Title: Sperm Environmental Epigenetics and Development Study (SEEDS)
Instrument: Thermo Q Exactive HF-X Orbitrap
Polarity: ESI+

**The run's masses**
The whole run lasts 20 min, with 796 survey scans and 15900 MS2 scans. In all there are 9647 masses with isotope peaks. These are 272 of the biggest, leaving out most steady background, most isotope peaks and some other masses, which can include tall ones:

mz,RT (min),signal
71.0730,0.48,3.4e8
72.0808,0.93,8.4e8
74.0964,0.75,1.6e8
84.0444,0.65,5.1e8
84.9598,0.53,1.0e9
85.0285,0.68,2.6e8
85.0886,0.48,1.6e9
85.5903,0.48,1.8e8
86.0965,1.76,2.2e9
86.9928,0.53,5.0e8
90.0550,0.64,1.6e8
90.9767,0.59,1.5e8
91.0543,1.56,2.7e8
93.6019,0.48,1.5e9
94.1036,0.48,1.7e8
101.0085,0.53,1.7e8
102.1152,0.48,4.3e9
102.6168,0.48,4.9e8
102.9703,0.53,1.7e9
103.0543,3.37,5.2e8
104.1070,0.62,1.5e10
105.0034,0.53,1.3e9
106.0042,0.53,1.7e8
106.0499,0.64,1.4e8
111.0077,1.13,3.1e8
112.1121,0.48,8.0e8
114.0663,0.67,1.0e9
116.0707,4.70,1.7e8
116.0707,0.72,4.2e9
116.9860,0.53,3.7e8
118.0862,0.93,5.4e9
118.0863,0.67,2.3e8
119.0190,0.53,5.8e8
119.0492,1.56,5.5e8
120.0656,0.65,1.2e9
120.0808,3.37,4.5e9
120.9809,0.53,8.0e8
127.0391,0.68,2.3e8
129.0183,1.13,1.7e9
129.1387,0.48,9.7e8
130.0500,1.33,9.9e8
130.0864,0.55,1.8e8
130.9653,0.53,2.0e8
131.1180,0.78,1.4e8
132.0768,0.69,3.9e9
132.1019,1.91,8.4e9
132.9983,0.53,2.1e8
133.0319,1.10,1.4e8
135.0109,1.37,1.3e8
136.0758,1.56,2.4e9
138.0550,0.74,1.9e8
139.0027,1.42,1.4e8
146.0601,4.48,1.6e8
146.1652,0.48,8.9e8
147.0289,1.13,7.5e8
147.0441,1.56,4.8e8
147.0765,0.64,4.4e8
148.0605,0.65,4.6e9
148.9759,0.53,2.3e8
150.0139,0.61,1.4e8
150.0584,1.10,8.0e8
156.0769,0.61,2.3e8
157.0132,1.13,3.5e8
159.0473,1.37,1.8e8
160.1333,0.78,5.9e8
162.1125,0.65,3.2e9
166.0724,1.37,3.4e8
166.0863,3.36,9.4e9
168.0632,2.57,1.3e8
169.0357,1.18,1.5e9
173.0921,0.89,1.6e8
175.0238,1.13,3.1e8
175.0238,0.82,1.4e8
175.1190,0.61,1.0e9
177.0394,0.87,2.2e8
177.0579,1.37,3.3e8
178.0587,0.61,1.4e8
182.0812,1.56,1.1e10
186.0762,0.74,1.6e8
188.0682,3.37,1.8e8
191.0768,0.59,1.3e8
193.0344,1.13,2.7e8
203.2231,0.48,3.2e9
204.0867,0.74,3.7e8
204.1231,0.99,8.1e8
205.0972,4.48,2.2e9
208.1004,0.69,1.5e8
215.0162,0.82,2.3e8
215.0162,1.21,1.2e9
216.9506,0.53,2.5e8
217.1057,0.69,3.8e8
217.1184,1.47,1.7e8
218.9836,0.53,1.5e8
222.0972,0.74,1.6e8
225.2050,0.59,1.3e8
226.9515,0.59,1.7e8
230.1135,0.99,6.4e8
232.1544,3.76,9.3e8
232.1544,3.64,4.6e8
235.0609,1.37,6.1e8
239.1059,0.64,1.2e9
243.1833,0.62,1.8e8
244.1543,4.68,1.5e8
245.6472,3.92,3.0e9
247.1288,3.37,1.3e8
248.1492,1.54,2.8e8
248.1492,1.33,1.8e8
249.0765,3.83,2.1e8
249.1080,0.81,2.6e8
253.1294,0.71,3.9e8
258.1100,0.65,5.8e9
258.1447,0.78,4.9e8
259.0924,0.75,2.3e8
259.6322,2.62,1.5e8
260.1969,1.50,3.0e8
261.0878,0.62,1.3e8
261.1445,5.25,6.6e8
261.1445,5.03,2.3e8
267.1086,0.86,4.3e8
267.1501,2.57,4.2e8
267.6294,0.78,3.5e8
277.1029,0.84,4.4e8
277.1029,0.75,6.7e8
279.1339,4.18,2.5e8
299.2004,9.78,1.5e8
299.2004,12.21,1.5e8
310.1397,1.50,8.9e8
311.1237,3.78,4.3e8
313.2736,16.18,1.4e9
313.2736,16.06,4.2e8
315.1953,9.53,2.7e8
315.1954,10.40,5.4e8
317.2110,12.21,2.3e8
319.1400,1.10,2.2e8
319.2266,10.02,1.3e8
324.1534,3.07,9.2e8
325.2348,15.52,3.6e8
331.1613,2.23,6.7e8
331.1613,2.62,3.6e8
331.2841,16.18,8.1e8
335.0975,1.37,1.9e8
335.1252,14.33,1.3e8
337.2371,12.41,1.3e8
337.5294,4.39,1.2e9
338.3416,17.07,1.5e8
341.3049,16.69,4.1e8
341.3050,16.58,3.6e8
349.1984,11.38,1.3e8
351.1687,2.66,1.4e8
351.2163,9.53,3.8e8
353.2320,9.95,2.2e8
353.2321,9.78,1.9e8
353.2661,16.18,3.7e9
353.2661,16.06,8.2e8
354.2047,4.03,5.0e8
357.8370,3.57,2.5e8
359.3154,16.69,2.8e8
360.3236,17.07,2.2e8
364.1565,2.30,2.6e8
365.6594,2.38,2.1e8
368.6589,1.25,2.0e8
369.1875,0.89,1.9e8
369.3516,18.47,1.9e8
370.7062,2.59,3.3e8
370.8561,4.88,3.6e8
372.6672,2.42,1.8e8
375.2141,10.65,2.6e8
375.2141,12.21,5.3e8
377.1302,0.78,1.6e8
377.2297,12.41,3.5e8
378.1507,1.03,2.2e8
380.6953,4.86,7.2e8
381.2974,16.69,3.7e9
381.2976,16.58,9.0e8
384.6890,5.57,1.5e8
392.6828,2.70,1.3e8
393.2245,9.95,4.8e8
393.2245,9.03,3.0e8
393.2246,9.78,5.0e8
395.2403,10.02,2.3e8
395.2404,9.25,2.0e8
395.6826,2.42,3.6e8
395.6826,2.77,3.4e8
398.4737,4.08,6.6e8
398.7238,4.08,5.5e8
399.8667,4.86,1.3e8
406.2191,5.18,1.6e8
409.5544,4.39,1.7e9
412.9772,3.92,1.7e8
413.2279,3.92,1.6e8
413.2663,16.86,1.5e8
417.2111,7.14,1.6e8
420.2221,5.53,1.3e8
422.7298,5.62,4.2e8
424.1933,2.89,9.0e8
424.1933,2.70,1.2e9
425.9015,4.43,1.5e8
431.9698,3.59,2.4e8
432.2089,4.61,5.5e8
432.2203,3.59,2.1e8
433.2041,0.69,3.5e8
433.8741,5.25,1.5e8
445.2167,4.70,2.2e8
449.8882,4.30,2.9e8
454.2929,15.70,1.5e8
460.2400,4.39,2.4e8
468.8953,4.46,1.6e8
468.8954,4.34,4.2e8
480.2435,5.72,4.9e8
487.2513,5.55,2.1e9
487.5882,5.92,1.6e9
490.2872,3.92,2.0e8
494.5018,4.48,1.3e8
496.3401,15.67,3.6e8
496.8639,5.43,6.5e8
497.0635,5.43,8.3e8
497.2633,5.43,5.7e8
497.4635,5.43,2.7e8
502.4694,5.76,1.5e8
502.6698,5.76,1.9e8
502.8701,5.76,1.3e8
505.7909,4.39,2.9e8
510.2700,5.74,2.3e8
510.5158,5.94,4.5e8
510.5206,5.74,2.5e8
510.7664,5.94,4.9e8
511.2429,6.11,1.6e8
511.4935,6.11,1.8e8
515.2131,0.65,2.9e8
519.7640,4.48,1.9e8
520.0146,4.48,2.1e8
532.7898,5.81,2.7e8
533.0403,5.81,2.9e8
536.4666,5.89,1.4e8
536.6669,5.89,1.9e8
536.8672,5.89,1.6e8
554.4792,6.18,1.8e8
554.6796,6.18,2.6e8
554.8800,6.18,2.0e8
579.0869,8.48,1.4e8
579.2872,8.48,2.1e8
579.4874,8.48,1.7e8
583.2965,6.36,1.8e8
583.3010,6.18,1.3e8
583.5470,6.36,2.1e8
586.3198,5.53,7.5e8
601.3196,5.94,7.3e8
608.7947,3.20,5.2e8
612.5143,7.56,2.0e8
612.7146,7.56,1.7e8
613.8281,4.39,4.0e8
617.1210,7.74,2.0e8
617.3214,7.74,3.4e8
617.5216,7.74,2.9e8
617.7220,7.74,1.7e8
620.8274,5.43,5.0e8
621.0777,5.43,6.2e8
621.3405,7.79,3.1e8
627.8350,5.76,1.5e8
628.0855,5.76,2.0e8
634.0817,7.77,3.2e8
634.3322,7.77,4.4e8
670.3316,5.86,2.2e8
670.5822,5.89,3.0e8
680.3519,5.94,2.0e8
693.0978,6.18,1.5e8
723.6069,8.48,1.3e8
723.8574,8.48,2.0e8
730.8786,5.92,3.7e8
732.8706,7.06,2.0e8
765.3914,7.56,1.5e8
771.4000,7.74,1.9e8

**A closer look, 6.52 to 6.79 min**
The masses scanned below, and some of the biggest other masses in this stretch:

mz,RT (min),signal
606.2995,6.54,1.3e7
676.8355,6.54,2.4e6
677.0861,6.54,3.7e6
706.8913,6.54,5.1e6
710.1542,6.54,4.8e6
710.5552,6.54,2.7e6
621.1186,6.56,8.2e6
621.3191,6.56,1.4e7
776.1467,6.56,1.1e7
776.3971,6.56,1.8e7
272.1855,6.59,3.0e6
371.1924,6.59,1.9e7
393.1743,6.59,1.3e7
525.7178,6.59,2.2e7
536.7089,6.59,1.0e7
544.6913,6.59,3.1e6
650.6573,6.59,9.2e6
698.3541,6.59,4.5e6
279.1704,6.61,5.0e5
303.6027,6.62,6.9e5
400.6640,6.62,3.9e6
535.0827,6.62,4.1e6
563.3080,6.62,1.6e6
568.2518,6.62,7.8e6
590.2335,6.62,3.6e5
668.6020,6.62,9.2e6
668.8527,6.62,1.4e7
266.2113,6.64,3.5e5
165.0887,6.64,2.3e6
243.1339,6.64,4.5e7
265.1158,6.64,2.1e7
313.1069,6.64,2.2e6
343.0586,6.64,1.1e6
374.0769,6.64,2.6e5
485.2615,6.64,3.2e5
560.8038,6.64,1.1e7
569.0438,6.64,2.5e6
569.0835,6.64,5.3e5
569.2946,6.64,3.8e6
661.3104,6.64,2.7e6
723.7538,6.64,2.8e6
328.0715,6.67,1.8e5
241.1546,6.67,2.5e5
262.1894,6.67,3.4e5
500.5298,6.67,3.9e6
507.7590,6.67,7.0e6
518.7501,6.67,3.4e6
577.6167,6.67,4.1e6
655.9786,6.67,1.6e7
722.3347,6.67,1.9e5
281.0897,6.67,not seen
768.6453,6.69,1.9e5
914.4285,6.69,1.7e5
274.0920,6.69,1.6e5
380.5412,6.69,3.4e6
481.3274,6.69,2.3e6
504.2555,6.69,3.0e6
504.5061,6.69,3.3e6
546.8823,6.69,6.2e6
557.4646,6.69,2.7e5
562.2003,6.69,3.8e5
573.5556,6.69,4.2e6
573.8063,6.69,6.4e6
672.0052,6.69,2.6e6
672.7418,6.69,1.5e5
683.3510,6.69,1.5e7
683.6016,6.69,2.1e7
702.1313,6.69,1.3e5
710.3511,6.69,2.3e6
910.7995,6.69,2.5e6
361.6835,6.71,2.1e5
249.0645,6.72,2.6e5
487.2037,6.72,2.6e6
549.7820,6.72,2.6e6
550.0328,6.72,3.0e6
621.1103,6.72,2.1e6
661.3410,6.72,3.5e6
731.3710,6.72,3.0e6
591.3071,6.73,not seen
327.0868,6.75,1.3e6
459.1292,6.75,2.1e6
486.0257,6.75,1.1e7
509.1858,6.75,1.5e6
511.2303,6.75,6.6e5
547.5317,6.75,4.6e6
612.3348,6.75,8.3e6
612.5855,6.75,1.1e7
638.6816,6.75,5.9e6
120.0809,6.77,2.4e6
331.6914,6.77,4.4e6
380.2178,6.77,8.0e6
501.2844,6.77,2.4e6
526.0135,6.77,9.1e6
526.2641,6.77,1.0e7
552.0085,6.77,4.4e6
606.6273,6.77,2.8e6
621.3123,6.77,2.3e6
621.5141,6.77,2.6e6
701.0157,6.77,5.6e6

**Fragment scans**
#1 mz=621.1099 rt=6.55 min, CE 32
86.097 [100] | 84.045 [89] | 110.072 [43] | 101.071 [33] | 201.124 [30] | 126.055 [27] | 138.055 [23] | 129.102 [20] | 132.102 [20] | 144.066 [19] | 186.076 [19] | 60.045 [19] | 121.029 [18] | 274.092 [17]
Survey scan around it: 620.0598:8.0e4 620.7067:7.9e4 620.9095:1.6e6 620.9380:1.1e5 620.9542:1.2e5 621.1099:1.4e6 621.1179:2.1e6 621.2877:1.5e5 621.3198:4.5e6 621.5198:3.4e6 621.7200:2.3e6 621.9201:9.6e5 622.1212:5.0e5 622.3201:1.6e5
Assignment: By mass alone: 144.066 C6H10NO3+, 138.055 C7H8NO2+, 132.102 C6H14NO2+, 129.102 C6H13N2O+, 126.055 C6H8NO2+, 110.072 C5H8N3+, 101.071 C4H9N2O+, 86.097 C5H12N+, 84.045 C4H6NO+, 60.045 C2H6NO+. The spectrum may be mixed.

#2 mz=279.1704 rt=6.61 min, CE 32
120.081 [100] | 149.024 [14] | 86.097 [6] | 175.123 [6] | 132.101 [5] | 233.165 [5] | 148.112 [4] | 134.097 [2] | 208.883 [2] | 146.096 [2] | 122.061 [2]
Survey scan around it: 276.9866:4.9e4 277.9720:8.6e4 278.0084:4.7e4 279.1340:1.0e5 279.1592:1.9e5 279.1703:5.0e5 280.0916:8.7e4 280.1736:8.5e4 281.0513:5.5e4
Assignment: [M+H]+ of C15H22N2O3; a weak lead is Phenylalanylisoleucine, CCC(C)C(NC(=O)C(N)Cc1ccccc1)C(=O)O or something close to it.
Assigned peaks:
m/z 86.097 C5H12N+
m/z 120.081 C8H10N+
m/z 132.101 C6H14NO2+
m/z 148.112 C10H14N+
m/z 149.024 C8H5O3+
m/z 175.123 C11H15N2+
m/z 233.165 C14H21N2O+

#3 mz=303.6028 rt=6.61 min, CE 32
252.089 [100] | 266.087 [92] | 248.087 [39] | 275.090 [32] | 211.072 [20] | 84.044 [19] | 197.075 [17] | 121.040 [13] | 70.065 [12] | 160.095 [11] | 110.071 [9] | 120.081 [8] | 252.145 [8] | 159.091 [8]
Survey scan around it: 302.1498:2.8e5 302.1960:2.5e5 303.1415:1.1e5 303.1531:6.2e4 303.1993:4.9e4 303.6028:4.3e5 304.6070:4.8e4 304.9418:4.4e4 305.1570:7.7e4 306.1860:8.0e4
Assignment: By mass alone: 84.044 C4H6NO+, 70.065 C4H8N+.

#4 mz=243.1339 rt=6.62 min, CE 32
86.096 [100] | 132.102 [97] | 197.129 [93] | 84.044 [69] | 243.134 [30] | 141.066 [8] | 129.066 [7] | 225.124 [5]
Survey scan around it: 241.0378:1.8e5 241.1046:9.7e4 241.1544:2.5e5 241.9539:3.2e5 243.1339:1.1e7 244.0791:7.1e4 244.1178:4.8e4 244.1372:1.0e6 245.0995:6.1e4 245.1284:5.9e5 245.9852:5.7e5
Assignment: Composition C11H19N2O4+; not identified further.
Assigned peaks:
m/z 84.044 C4H6NO+
m/z 86.096 C5H12N+
m/z 129.066 C5H9N2O2+
m/z 132.102 C6H14NO2+
m/z 141.066 C6H9N2O2+
m/z 197.129 C10H17N2O2+
m/z 225.124 C11H17N2O3+
m/z 243.134 C11H19N2O4+ precursor

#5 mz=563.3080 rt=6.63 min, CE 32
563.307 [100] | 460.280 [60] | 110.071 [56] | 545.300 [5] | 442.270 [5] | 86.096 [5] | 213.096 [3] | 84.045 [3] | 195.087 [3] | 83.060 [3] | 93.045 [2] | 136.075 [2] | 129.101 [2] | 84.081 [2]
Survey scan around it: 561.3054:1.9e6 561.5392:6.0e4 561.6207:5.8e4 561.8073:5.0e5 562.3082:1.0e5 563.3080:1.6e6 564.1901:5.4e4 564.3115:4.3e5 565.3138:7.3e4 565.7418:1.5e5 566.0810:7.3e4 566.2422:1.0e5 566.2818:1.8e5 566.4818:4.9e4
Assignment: By mass alone: 110.071 C5H8N3+, 86.096 C5H12N+. Candidate ion formulas, none certain: C28H43N4O8+, score 0.35.

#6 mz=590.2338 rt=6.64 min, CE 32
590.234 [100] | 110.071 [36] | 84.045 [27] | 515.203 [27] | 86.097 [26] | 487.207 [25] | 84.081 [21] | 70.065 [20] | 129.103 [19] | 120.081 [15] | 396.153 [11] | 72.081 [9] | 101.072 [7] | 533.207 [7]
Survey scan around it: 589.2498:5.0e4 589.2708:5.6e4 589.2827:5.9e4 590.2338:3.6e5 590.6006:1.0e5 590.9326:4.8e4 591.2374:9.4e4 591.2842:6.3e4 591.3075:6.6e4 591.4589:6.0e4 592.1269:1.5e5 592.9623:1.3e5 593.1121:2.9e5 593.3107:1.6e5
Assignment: C27H33N7NaO7+; most likely C27H33N7O7 as [M+Na]+. No structure assigned. Another ion of the same compound would help confirm this.
Assigned peaks:
m/z 70.065 C4H8N+
m/z 72.081 C4H10N+
m/z 84.045 C4H6NO+
m/z 84.081 C5H10N+
m/z 86.097 C5H12N+
m/z 101.072 C4H9N2O+
m/z 110.071 C5H8N3+
m/z 120.081 C8H10N+
m/z 129.103 C6H13N2O+
m/z 487.207 C24H28N6NaO4+
m/z 515.203 C25H28N6NaO5+
m/z 590.234 C27H33N7NaO7+ precursor

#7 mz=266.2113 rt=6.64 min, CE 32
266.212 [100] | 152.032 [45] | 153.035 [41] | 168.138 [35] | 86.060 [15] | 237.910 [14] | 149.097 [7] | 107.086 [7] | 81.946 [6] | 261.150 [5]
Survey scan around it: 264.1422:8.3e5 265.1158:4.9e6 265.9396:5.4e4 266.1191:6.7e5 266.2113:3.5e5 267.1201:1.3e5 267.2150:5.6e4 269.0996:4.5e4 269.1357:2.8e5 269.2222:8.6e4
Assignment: Best ion formula, uncertain: C16H28NO2+. This scan alone may not settle the call. The spectrum may be mixed.

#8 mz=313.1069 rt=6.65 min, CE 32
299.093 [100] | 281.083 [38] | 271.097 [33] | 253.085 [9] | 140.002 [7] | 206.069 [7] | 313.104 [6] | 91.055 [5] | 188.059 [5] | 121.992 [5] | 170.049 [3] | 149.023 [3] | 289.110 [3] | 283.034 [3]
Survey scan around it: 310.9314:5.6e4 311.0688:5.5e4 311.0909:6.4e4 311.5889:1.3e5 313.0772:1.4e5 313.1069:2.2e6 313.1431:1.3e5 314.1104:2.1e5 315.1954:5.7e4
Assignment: Precursor loses C2H2O to 271.097. By mass alone: 91.055 C7H7+.

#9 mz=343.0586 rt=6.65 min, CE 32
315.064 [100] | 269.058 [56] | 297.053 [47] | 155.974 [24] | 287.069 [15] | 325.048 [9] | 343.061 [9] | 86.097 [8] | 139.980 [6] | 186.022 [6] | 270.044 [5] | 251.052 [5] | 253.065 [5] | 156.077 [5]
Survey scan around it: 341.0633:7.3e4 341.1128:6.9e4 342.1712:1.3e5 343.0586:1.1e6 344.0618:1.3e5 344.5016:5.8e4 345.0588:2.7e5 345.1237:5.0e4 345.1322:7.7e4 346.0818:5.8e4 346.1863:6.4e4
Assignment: Precursor loses CO to 315.064, CH2O2 to 297.053, C2H2O3 to 269.058. By mass alone: 86.097 C5H12N+.

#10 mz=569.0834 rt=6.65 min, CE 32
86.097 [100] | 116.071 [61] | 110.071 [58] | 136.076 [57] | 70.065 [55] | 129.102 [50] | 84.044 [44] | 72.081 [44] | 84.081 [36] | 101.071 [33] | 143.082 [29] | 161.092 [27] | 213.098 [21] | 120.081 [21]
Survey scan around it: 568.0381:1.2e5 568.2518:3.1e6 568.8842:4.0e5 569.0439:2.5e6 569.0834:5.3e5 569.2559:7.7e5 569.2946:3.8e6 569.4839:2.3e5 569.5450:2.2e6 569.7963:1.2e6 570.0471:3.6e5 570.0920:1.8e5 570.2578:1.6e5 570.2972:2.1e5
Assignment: By mass alone: 161.092 C6H13N2O3+, 143.082 C6H11N2O2+, 136.076 C8H10NO+, 129.102 C6H13N2O+, 120.081 C8H10N+, 116.071 C5H10NO2+, 110.071 C5H8N3+, 101.071 C4H9N2O+, 86.097 C5H12N+, 84.081 C5H10N+, 84.044 C4H6NO+, 72.081 C4H10N+, 70.065 C4H8N+. The spectrum may be mixed.

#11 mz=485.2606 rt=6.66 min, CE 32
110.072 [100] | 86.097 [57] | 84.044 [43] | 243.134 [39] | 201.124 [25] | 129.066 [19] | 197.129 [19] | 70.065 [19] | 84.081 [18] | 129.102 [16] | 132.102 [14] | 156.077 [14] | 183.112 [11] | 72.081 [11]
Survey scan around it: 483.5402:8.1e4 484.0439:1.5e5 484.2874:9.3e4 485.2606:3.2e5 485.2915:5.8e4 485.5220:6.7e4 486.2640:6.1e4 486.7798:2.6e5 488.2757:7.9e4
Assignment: Appears at about the same time as scan 4, and the two masses fit one molecule, C11H18N2O4, as [M+H]+ there and [2M+H]+ here. That would make the ion C22H37N4O8+.
Assigned peaks:
m/z 70.065 C4H8N+
m/z 72.081 C4H10N+
m/z 84.044 C4H6NO+
m/z 84.081 C5H10N+
m/z 86.097 C5H12N+
m/z 110.072 C5H8N3+
m/z 129.066 C5H9N2O2+
m/z 129.102 C6H13N2O+
m/z 132.102 C6H14NO2+
m/z 156.077 C6H10N3O2+
m/z 183.112 C9H15N2O2+
m/z 197.129 C10H17N2O2+
m/z 201.124 C9H17N2O3+
m/z 243.134 C11H19N2O4+

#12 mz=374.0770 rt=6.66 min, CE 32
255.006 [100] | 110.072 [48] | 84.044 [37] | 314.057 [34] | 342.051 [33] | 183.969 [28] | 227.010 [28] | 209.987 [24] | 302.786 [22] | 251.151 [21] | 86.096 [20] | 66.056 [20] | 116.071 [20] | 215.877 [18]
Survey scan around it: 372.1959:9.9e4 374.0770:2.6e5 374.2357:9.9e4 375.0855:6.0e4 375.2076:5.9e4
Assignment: Precursor loses CH4O to 342.051, C2H4O2 to 314.057. By mass alone: 116.071 C5H10NO2+, 86.096 C5H12N+, 84.044 C4H6NO+.

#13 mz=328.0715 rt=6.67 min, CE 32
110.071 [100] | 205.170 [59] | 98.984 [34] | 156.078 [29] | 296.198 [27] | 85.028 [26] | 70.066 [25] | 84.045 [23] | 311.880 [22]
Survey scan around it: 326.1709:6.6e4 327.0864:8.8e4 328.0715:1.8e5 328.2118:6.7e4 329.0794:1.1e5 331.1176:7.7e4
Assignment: By mass alone: 85.028 C4H5O2+, 84.045 C4H6NO+, 70.066 C4H8N+.

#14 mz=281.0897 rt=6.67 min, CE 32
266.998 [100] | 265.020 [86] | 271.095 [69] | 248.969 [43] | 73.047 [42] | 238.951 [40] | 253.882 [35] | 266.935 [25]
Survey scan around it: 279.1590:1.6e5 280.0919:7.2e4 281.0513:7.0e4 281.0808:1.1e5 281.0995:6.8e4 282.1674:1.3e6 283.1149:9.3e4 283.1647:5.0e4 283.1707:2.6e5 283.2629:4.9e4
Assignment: Composition C11H18KN2O4+; not identified further. Another ion of the same compound would help confirm this. Some main peaks are unassigned, so the spectrum may be mixed.

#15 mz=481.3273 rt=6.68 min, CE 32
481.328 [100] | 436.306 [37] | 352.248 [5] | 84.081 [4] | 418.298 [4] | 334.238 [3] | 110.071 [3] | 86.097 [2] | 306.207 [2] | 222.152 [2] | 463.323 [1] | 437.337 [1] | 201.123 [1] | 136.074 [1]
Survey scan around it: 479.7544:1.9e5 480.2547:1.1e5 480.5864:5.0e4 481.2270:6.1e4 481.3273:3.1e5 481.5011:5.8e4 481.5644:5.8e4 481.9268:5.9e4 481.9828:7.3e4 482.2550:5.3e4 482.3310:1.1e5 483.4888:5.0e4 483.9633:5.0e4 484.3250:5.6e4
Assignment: Best ion formula, uncertain: C26H45N2O6+. The spectrum may be mixed.
Assigned peaks:
m/z 84.081 C5H10N+
m/z 86.097 C5H12N+
m/z 306.207 C18H28NO3+
m/z 334.238 C20H32NO3+
m/z 352.248 C20H34NO4+
m/z 436.306 C25H42NO5+
m/z 481.328 C26H45N2O6+ precursor

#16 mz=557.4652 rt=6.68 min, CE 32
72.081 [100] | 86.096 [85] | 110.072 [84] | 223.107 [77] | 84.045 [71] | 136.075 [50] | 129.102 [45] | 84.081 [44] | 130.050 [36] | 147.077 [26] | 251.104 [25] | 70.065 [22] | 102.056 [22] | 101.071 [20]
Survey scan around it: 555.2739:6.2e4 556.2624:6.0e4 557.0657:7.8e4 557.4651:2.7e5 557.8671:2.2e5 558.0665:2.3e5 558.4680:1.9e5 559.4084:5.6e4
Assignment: By mass alone: 147.077 C5H11N2O3+, 130.050 C5H8NO3+, 129.102 C6H13N2O+, 110.072 C5H8N3+, 102.056 C4H8NO2+, 101.071 C4H9N2O+, 86.096 C5H12N+, 84.081 C5H10N+, 84.045 C4H6NO+, 72.081 C4H10N+, 70.065 C4H8N+. The spectrum may be mixed.

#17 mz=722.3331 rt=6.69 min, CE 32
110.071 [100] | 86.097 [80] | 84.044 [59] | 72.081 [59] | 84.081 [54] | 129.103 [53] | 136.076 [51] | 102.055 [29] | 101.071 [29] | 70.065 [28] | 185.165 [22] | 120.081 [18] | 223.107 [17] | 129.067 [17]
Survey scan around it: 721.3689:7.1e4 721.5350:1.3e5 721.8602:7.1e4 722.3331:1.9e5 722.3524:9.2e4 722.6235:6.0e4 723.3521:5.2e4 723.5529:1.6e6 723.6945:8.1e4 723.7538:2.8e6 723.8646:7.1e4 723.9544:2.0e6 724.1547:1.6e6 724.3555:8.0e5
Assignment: By mass alone: 136.076 C8H10NO+, 129.103 C6H13N2O+, 120.081 C8H10N+, 110.071 C5H8N3+, 102.055 C4H8NO2+, 101.071 C4H9N2O+, 86.097 C5H12N+, 84.081 C5H10N+, 84.044 C4H6NO+, 72.081 C4H10N+, 70.065 C4H8N+. The spectrum may be mixed.

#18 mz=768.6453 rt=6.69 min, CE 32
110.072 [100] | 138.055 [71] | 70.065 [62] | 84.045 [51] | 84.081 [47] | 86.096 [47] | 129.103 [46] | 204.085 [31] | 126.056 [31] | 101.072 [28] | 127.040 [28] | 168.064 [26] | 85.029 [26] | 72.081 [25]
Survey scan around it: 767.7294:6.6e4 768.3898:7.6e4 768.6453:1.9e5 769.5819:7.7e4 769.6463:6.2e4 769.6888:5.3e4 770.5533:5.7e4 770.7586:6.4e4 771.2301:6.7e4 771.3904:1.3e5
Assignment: By mass alone: 138.055 C7H8NO2+, 129.103 C6H13N2O+, 126.056 C6H8NO2+, 110.072 C5H8N3+, 101.072 C4H9N2O+, 86.096 C5H12N+, 85.029 C4H5O2+, 84.081 C5H10N+, 84.045 C4H6NO+, 72.081 C4H10N+, 70.065 C4H8N+.

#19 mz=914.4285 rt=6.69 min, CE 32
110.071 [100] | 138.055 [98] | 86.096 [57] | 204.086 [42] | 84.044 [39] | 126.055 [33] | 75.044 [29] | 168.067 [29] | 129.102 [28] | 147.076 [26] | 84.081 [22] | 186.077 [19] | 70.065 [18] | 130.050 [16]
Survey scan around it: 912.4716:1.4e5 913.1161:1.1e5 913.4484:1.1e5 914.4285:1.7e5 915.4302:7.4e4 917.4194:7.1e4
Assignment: By mass alone: 147.076 C5H11N2O3+, 138.055 C7H8NO2+, 130.050 C5H8NO3+, 126.055 C6H8NO2+, 110.071 C5H8N3+, 86.096 C5H12N+, 84.081 C5H10N+, 84.044 C4H6NO+, 75.044 C3H7O2+, 70.065 C4H8N+.

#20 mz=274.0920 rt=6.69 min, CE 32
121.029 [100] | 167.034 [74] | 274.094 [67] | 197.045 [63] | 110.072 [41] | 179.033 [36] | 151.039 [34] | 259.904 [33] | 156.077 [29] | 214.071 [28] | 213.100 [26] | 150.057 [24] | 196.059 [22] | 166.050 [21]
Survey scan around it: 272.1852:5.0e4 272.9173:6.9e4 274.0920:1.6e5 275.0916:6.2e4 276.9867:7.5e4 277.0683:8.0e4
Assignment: Composition C11H16NO7+; not identified further.
Structure candidates for C11H17NO8 [M+H-H2O]+, most likely first:
5-N-Acetyl-2-deoxy-2,3-didehydro-neuraminic acid, CC(=O)NC1C(O)C=C(C(=O)O)OC1C(O)C(O)CO: 0.38
not listed: 0.62
Assigned peaks:
m/z 121.029 C7H5O2+
m/z 151.039 C8H7O3+
m/z 166.050 C8H8NO3+
m/z 167.034 C8H7O4+
m/z 197.045 C9H9O5+
m/z 213.100 C10H15NO4+•
m/z 214.071 C9H12NO5+
m/z 274.094 C11H16NO7+ precursor

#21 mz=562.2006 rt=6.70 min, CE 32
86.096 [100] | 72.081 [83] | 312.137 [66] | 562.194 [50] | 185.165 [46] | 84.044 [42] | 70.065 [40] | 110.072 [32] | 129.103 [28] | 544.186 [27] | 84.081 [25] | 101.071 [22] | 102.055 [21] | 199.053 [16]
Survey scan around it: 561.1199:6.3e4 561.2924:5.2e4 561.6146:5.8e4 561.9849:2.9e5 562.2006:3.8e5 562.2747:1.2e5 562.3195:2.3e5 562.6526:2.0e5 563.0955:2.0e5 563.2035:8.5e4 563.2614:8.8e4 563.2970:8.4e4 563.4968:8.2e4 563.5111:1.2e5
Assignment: By mass alone: 129.103 C6H13N2O+, 110.072 C5H8N3+, 102.055 C4H8NO2+, 101.071 C4H9N2O+, 86.096 C5H12N+, 84.081 C5H10N+, 84.044 C4H6NO+, 72.081 C4H10N+, 70.065 C4H8N+. Candidate ion formulas, none certain: C33H29ClN5O2+, score 0.14. The spectrum may be mixed.

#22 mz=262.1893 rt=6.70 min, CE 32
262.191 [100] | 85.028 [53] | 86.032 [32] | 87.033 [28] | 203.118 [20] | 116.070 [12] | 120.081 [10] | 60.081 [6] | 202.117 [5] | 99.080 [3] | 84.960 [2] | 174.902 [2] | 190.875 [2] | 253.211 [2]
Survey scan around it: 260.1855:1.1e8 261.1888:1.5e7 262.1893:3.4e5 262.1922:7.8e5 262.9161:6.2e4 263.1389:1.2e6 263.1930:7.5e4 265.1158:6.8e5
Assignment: By mass alone: 99.080 C6H11O+, 60.081 C3H10N+.

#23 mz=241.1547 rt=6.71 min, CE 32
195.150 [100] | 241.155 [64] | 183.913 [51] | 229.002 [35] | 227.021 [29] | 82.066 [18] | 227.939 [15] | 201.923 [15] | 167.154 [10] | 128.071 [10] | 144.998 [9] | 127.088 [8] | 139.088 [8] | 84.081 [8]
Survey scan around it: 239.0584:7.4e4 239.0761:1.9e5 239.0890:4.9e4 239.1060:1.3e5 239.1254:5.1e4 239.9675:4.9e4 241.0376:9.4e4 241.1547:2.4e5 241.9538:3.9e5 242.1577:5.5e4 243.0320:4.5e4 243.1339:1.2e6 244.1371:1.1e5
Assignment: Composition C12H21N2O3+; not identified further.

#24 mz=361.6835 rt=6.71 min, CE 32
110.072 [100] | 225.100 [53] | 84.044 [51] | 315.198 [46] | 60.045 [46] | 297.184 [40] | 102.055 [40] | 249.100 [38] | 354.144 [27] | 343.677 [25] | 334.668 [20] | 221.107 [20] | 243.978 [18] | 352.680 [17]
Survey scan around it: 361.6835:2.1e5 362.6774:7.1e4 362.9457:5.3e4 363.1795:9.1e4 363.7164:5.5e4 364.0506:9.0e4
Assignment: By mass alone: 110.072 C5H8N3+, 102.055 C4H8NO2+, 84.044 C4H6NO+, 60.045 C2H6NO+.

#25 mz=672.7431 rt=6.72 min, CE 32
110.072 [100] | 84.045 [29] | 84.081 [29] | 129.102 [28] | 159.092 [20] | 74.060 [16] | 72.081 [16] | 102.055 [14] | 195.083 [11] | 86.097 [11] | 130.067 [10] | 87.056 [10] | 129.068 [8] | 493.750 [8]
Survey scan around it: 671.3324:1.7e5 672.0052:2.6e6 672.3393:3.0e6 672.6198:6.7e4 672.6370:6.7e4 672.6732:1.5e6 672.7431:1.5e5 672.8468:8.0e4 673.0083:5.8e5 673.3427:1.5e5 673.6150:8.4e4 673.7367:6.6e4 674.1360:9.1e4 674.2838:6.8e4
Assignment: By mass alone: 159.092 C10H11N2+, 129.102 C6H13N2O+, 110.072 C5H8N3+, 102.055 C4H8NO2+, 87.056 C3H7N2O+, 86.097 C5H12N+, 84.081 C5H10N+, 84.045 C4H6NO+, 74.060 C3H8NO+, 72.081 C4H10N+. The spectrum may be mixed.

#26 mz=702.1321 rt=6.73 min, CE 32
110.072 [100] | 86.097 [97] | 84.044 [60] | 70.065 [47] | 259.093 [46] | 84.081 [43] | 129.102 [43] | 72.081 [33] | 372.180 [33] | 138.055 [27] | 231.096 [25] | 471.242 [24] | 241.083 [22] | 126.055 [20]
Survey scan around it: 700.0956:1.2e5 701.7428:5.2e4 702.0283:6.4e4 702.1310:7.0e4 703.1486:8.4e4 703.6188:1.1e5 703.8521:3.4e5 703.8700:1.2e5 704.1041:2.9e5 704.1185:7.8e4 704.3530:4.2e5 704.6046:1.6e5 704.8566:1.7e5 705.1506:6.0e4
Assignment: By mass alone: 138.055 C7H8NO2+, 129.102 C6H13N2O+, 126.055 C6H8NO2+, 86.097 C5H12N+, 84.081 C5H10N+, 84.044 C4H6NO+, 72.081 C4H10N+, 70.065 C4H8N+. The spectrum may be mixed.

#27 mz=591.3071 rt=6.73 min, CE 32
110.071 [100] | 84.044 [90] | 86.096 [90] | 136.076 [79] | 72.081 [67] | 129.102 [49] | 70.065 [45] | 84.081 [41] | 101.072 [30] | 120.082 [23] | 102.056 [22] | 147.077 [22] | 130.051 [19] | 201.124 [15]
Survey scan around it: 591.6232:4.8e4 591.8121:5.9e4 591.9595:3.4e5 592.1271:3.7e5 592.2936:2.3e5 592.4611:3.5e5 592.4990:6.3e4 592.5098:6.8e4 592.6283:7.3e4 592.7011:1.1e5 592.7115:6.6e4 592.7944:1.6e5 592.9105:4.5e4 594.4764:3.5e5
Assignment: By mass alone: 136.076 C8H10NO+, 129.102 C6H13N2O+, 110.071 C5H8N3+, 86.096 C5H12N+, 84.081 C5H10N+, 84.044 C4H6NO+, 72.081 C4H10N+, 70.065 C4H8N+.

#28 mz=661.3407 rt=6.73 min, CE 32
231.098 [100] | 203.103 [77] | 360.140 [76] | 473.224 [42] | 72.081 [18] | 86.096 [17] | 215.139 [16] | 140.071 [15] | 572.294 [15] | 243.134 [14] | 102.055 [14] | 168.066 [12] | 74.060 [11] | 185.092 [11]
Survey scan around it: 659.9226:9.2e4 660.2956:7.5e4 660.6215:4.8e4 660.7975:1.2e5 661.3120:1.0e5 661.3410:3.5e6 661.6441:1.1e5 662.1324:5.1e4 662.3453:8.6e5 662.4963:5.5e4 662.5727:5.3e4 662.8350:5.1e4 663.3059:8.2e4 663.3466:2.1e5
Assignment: [M+H]+ of C28H48N6O12; a weak lead is CCC(C)C(NC(=O)C(CCC(=O)O)NC(=O)C(CCC(=O)O)NC(=O)C(NC(=O)C(N)C(C)C)C(C)O)C(=O)NC(C)C(=O)O or something close to it.
Structure candidates for C28H48N6O12 [M+H]+, most likely first:
CC(C)CC(NC(=O)C(CCC(=O)O)NC(=O)C(CCC(=O)O)NC(=O)C(N)C(C)O)C(=O)NC(C(=O)NC(C)C(=O)O)C(C)C (in silico): 0.04
CCC(C)C(NC(=O)C(CCC(=O)O)NC(=O)C(CCC(=O)O)NC(=O)C(NC(=O)C(N)C(C)C)C(C)O)C(=O)NC(C)C(=O)O: 0.04
CCC(C)C(NC(=O)C(CCC(=O)O)NC(=O)C(CCC(=O)O)NC(=O)C(N)C(C)O)C(=O)NC(C(=O)NC(C)C(=O)O)C(C)C (in silico): 0.03
not listed: 0.89
Assigned peaks:
m/z 72.081 C4H10N+
m/z 74.060 C3H8NO+
m/z 86.096 C5H12N+
m/z 102.055 C4H8NO2+
m/z 140.071 C7H10NO2+
m/z 168.066 C8H10NO3+
m/z 185.092 C8H13N2O3+
m/z 203.103 C8H15N2O4+
m/z 215.139 C10H19N2O3+
m/z 231.098 C9H15N2O5+
m/z 243.134 C11H19N2O4+
m/z 473.224 C20H33N4O9+
m/z 572.294 C25H42N5O10+

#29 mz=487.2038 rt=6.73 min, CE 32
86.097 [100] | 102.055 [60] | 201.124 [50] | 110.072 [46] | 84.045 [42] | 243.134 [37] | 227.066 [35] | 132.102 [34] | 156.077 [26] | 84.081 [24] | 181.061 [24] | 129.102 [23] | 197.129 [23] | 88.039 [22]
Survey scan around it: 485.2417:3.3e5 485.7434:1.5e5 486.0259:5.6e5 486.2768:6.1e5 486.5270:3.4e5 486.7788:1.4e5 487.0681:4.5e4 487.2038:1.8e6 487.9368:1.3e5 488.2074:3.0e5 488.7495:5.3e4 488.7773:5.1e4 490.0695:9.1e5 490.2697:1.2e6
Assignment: C20H31N4O10+; most likely C20H30N4O10 as [M+H]+. No structure assigned.
Assigned peaks:
m/z 84.045 C4H6NO+
m/z 84.081 C5H10N+
m/z 86.097 C5H12N+
m/z 88.039 C3H6NO2+
m/z 102.055 C4H8NO2+
m/z 110.072 C5H8N3+
m/z 129.102 C6H13N2O+
m/z 132.102 C6H14NO2+
m/z 156.077 C6H10N3O2+
m/z 181.061 C8H9N2O3+
m/z 197.129 C10H17N2O2+
m/z 201.124 C9H17N2O3+
m/z 227.066 C9H11N2O5+
m/z 243.134 C11H19N2O4+

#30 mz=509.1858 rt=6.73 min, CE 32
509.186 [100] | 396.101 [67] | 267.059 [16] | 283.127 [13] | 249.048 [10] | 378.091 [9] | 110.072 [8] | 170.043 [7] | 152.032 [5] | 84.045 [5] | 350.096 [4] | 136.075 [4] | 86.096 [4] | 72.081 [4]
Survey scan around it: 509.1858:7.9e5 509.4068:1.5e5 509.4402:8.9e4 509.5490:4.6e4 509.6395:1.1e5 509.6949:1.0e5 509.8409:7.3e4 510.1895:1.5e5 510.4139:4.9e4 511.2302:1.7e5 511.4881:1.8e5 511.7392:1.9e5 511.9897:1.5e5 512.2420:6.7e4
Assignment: C20H30N4NaO10+; most likely C20H30N4O10 as [M+Na]+. No structure assigned. Another ion of the same compound would help confirm this.
Assigned peaks:
m/z 72.081 C4H10N+
m/z 84.045 C4H6NO+
m/z 86.096 C5H12N+
m/z 110.072 C5H8N3+
m/z 136.075 C8H10NO+
m/z 152.032 C5H7NNaO3+
m/z 170.043 C5H9NNaO4+
m/z 249.048 C9H10N2NaO5+
m/z 267.059 C9H12N2NaO6+
m/z 283.127 C11H20N2NaO5+
m/z 350.096 C13H17N3NaO7+
m/z 378.091 C14H17N3NaO8+
m/z 396.101 C14H19N3NaO9+
m/z 509.186 C20H30N4NaO10+ precursor

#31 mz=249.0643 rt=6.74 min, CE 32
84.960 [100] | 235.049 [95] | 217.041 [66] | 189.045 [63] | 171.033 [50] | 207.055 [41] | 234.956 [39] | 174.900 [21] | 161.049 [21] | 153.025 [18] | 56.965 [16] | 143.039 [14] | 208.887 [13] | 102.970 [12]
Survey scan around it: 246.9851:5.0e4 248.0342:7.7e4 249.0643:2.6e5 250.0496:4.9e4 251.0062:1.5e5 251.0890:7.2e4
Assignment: Likely calcium adduct ion: CaC8H17O6+.

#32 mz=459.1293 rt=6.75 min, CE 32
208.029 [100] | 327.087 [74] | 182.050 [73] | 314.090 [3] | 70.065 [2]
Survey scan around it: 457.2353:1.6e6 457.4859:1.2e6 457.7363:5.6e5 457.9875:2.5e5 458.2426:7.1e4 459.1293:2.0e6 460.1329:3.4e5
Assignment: Likely CSc1nc(NC(=O)NC(C(=O)O)C(C)O)c2ncn(C3OC(CO)C(O)C3O)c2n1 (C16H22N6O8S, [M+H]+). Likely class: Purine nucleosides.
Structure candidates for C16H22N6O8S [M+H]+, most likely first:
CSc1nc(NC(=O)NC(C(=O)O)C(C)O)c2ncn(C3OC(CO)C(O)C3O)c2n1: 0.74
not listed: 0.26
Assigned peaks:
m/z 182.050 C6H8N5S+
m/z 208.029 C7H6N5OS+
m/z 327.087 C11H15N6O4S+ (piece *n1cnc2c(NC(=O)NC(C(=O)O)C(C)O)nc(SC)nc21)

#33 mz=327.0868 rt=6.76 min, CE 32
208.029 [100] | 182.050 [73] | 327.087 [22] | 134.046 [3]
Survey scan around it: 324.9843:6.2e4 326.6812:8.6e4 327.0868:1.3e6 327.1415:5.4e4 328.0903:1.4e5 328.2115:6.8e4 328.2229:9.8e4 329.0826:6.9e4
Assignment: Tentatively CSc1nc(NC(=O)NC(C(=O)O)C(C)O)c2[nH]cnc2n1 (C11H14N6O4S, [M+H]+).
Structure candidates for C11H14N6O4S [M+H]+, most likely first:
CSc1nc(NC(=O)NC(C(=O)O)C(C)O)c2[nH]cnc2n1: 0.56
not listed: 0.44
Assigned peaks:
m/z 182.050 C6H8N5S+
m/z 208.029 C7H6N5OS+
m/z 327.087 C11H15N6O4S+ precursor

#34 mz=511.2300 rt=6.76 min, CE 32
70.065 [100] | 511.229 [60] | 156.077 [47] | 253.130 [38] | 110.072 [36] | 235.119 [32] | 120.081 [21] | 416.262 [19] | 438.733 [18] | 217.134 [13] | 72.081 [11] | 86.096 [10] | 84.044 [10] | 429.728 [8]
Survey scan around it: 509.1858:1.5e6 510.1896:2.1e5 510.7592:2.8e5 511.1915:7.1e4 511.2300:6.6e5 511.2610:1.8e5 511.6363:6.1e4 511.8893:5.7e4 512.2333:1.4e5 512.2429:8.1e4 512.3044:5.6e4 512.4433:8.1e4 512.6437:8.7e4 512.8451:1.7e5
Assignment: C25H31N6O6+; most likely C25H30N6O6 as [M+H]+. No structure assigned. The spectrum may be mixed.
Assigned peaks:
m/z 70.065 C4H8N+
m/z 72.081 C4H10N+
m/z 84.044 C4H6NO+
m/z 86.096 C5H12N+
m/z 110.072 C5H8N3+
m/z 120.081 C8H10N+
m/z 156.077 C6H10N3O2+
m/z 217.134 C13H17N2O+
m/z 253.130 C11H17N4O3+
m/z 511.229 C25H31N6O6+ precursor

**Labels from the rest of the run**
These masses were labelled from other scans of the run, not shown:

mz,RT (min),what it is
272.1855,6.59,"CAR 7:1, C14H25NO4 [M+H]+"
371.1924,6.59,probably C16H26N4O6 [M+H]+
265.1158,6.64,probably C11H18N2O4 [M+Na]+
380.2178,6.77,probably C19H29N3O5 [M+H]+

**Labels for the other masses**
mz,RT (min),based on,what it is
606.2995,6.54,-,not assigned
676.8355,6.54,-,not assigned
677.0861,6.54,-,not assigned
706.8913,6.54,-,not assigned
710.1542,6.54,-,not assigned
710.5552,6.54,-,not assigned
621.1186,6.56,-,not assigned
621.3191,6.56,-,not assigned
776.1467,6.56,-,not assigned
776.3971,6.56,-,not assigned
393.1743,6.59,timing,probably [M+Na]+ of the molecule that gives 371.1924 (C16H26N4O6)
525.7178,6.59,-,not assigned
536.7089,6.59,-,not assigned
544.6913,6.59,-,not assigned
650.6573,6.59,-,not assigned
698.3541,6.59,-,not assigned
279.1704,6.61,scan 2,"tentatively Phenylalanylisoleucine or an isomer, C15H22N2O3 [M+H]+"
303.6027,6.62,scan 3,not assigned
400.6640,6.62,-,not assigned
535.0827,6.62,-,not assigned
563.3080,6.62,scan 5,not assigned
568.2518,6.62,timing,probably [M+H]+ of the molecule that gives 590.2335 (C27H33N7O7)
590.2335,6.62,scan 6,probably C27H33N7O7 [M+Na]+
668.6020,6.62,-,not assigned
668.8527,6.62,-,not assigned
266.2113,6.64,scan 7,tentatively C16H28NO2+ (the spectrum may be mixed)
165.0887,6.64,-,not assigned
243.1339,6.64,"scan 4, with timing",probably [M+H]+ of the molecule that gives 265.1158 (C11H18N2O4)
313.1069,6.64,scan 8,not assigned
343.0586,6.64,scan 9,not assigned
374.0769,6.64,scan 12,not assigned
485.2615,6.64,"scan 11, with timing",probably [2M+H]+ of the molecule that gives 265.1158 (C11H18N2O4)
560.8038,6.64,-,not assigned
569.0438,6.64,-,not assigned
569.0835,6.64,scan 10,not assigned
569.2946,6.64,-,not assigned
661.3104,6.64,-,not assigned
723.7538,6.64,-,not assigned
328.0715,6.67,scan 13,not assigned
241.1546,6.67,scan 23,probably C12H21N2O3+
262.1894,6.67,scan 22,not assigned
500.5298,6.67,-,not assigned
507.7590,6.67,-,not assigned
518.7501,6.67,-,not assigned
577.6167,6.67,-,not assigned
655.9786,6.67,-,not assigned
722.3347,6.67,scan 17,not assigned
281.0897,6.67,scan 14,"probably C11H18KN2O4+ (the spectrum may be mixed) (not in the survey scan, so doubtful)"
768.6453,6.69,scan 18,not assigned
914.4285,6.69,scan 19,not assigned
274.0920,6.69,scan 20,C11H16NO7+
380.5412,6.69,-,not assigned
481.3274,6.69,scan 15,tentatively C26H45N2O6+ (the spectrum may be mixed)
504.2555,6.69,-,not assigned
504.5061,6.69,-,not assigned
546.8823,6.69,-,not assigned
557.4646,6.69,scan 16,not assigned
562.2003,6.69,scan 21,not assigned
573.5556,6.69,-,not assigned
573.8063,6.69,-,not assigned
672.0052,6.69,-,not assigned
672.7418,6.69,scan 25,not assigned
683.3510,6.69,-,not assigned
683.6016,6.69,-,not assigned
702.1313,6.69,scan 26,not assigned
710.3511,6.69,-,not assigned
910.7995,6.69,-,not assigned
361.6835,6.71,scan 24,not assigned
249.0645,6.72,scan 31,probably a calcium adduct ion
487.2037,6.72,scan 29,probably C20H30N4O10 [M+H]+
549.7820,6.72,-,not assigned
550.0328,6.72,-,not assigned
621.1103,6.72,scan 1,not assigned
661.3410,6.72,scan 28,"tentatively CCC(C)C(NC(=O)C(CCC(=O)O)NC(=O)C(CCC(=O)O)NC(=O)C(NC(=O)C(N)C(C)C)C(C)O)C(=O)NC(C)C(=O)O or an isomer, C28H48N6O12 [M+H]+"
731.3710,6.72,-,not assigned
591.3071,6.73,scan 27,not assigned
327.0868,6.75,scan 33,"tentatively CSc1nc(NC(=O)NC(C(=O)O)C(C)O)c2[nH]cnc2n1, C11H14N6O4S [M+H]+"
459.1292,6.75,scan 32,"likely CSc1nc(NC(=O)NC(C(=O)O)C(C)O)c2ncn(C3OC(CO)C(O)C3O)c2n1, C16H22N6O8S [M+H]+"
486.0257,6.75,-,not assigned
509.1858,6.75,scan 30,probably C20H30N4O10 [M+Na]+
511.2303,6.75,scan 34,probably C25H30N6O6 [M+H]+ (the spectrum may be mixed)
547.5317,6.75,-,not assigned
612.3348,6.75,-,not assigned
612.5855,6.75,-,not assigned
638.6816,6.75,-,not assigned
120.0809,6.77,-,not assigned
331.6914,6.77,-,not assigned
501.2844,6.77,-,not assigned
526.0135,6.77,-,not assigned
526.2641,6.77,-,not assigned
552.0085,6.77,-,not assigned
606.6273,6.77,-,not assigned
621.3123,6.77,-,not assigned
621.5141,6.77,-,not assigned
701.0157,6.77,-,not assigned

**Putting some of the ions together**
- At 6.59 min, 2 masses probably come from one molecule, C16H26N4O6: 371.1924 [M+H]+ and 393.1743 [M+Na]+.
- At 6.62 min, 2 masses probably come from one molecule, C27H33N7O7: 590.2335 [M+Na]+ and 568.2518 [M+H]+.
- At 6.64 min, 3 masses probably come from one molecule, C11H18N2O4: 265.1158 [M+Na]+, 243.1339 [M+H]+ and 485.2615 [2M+H]+.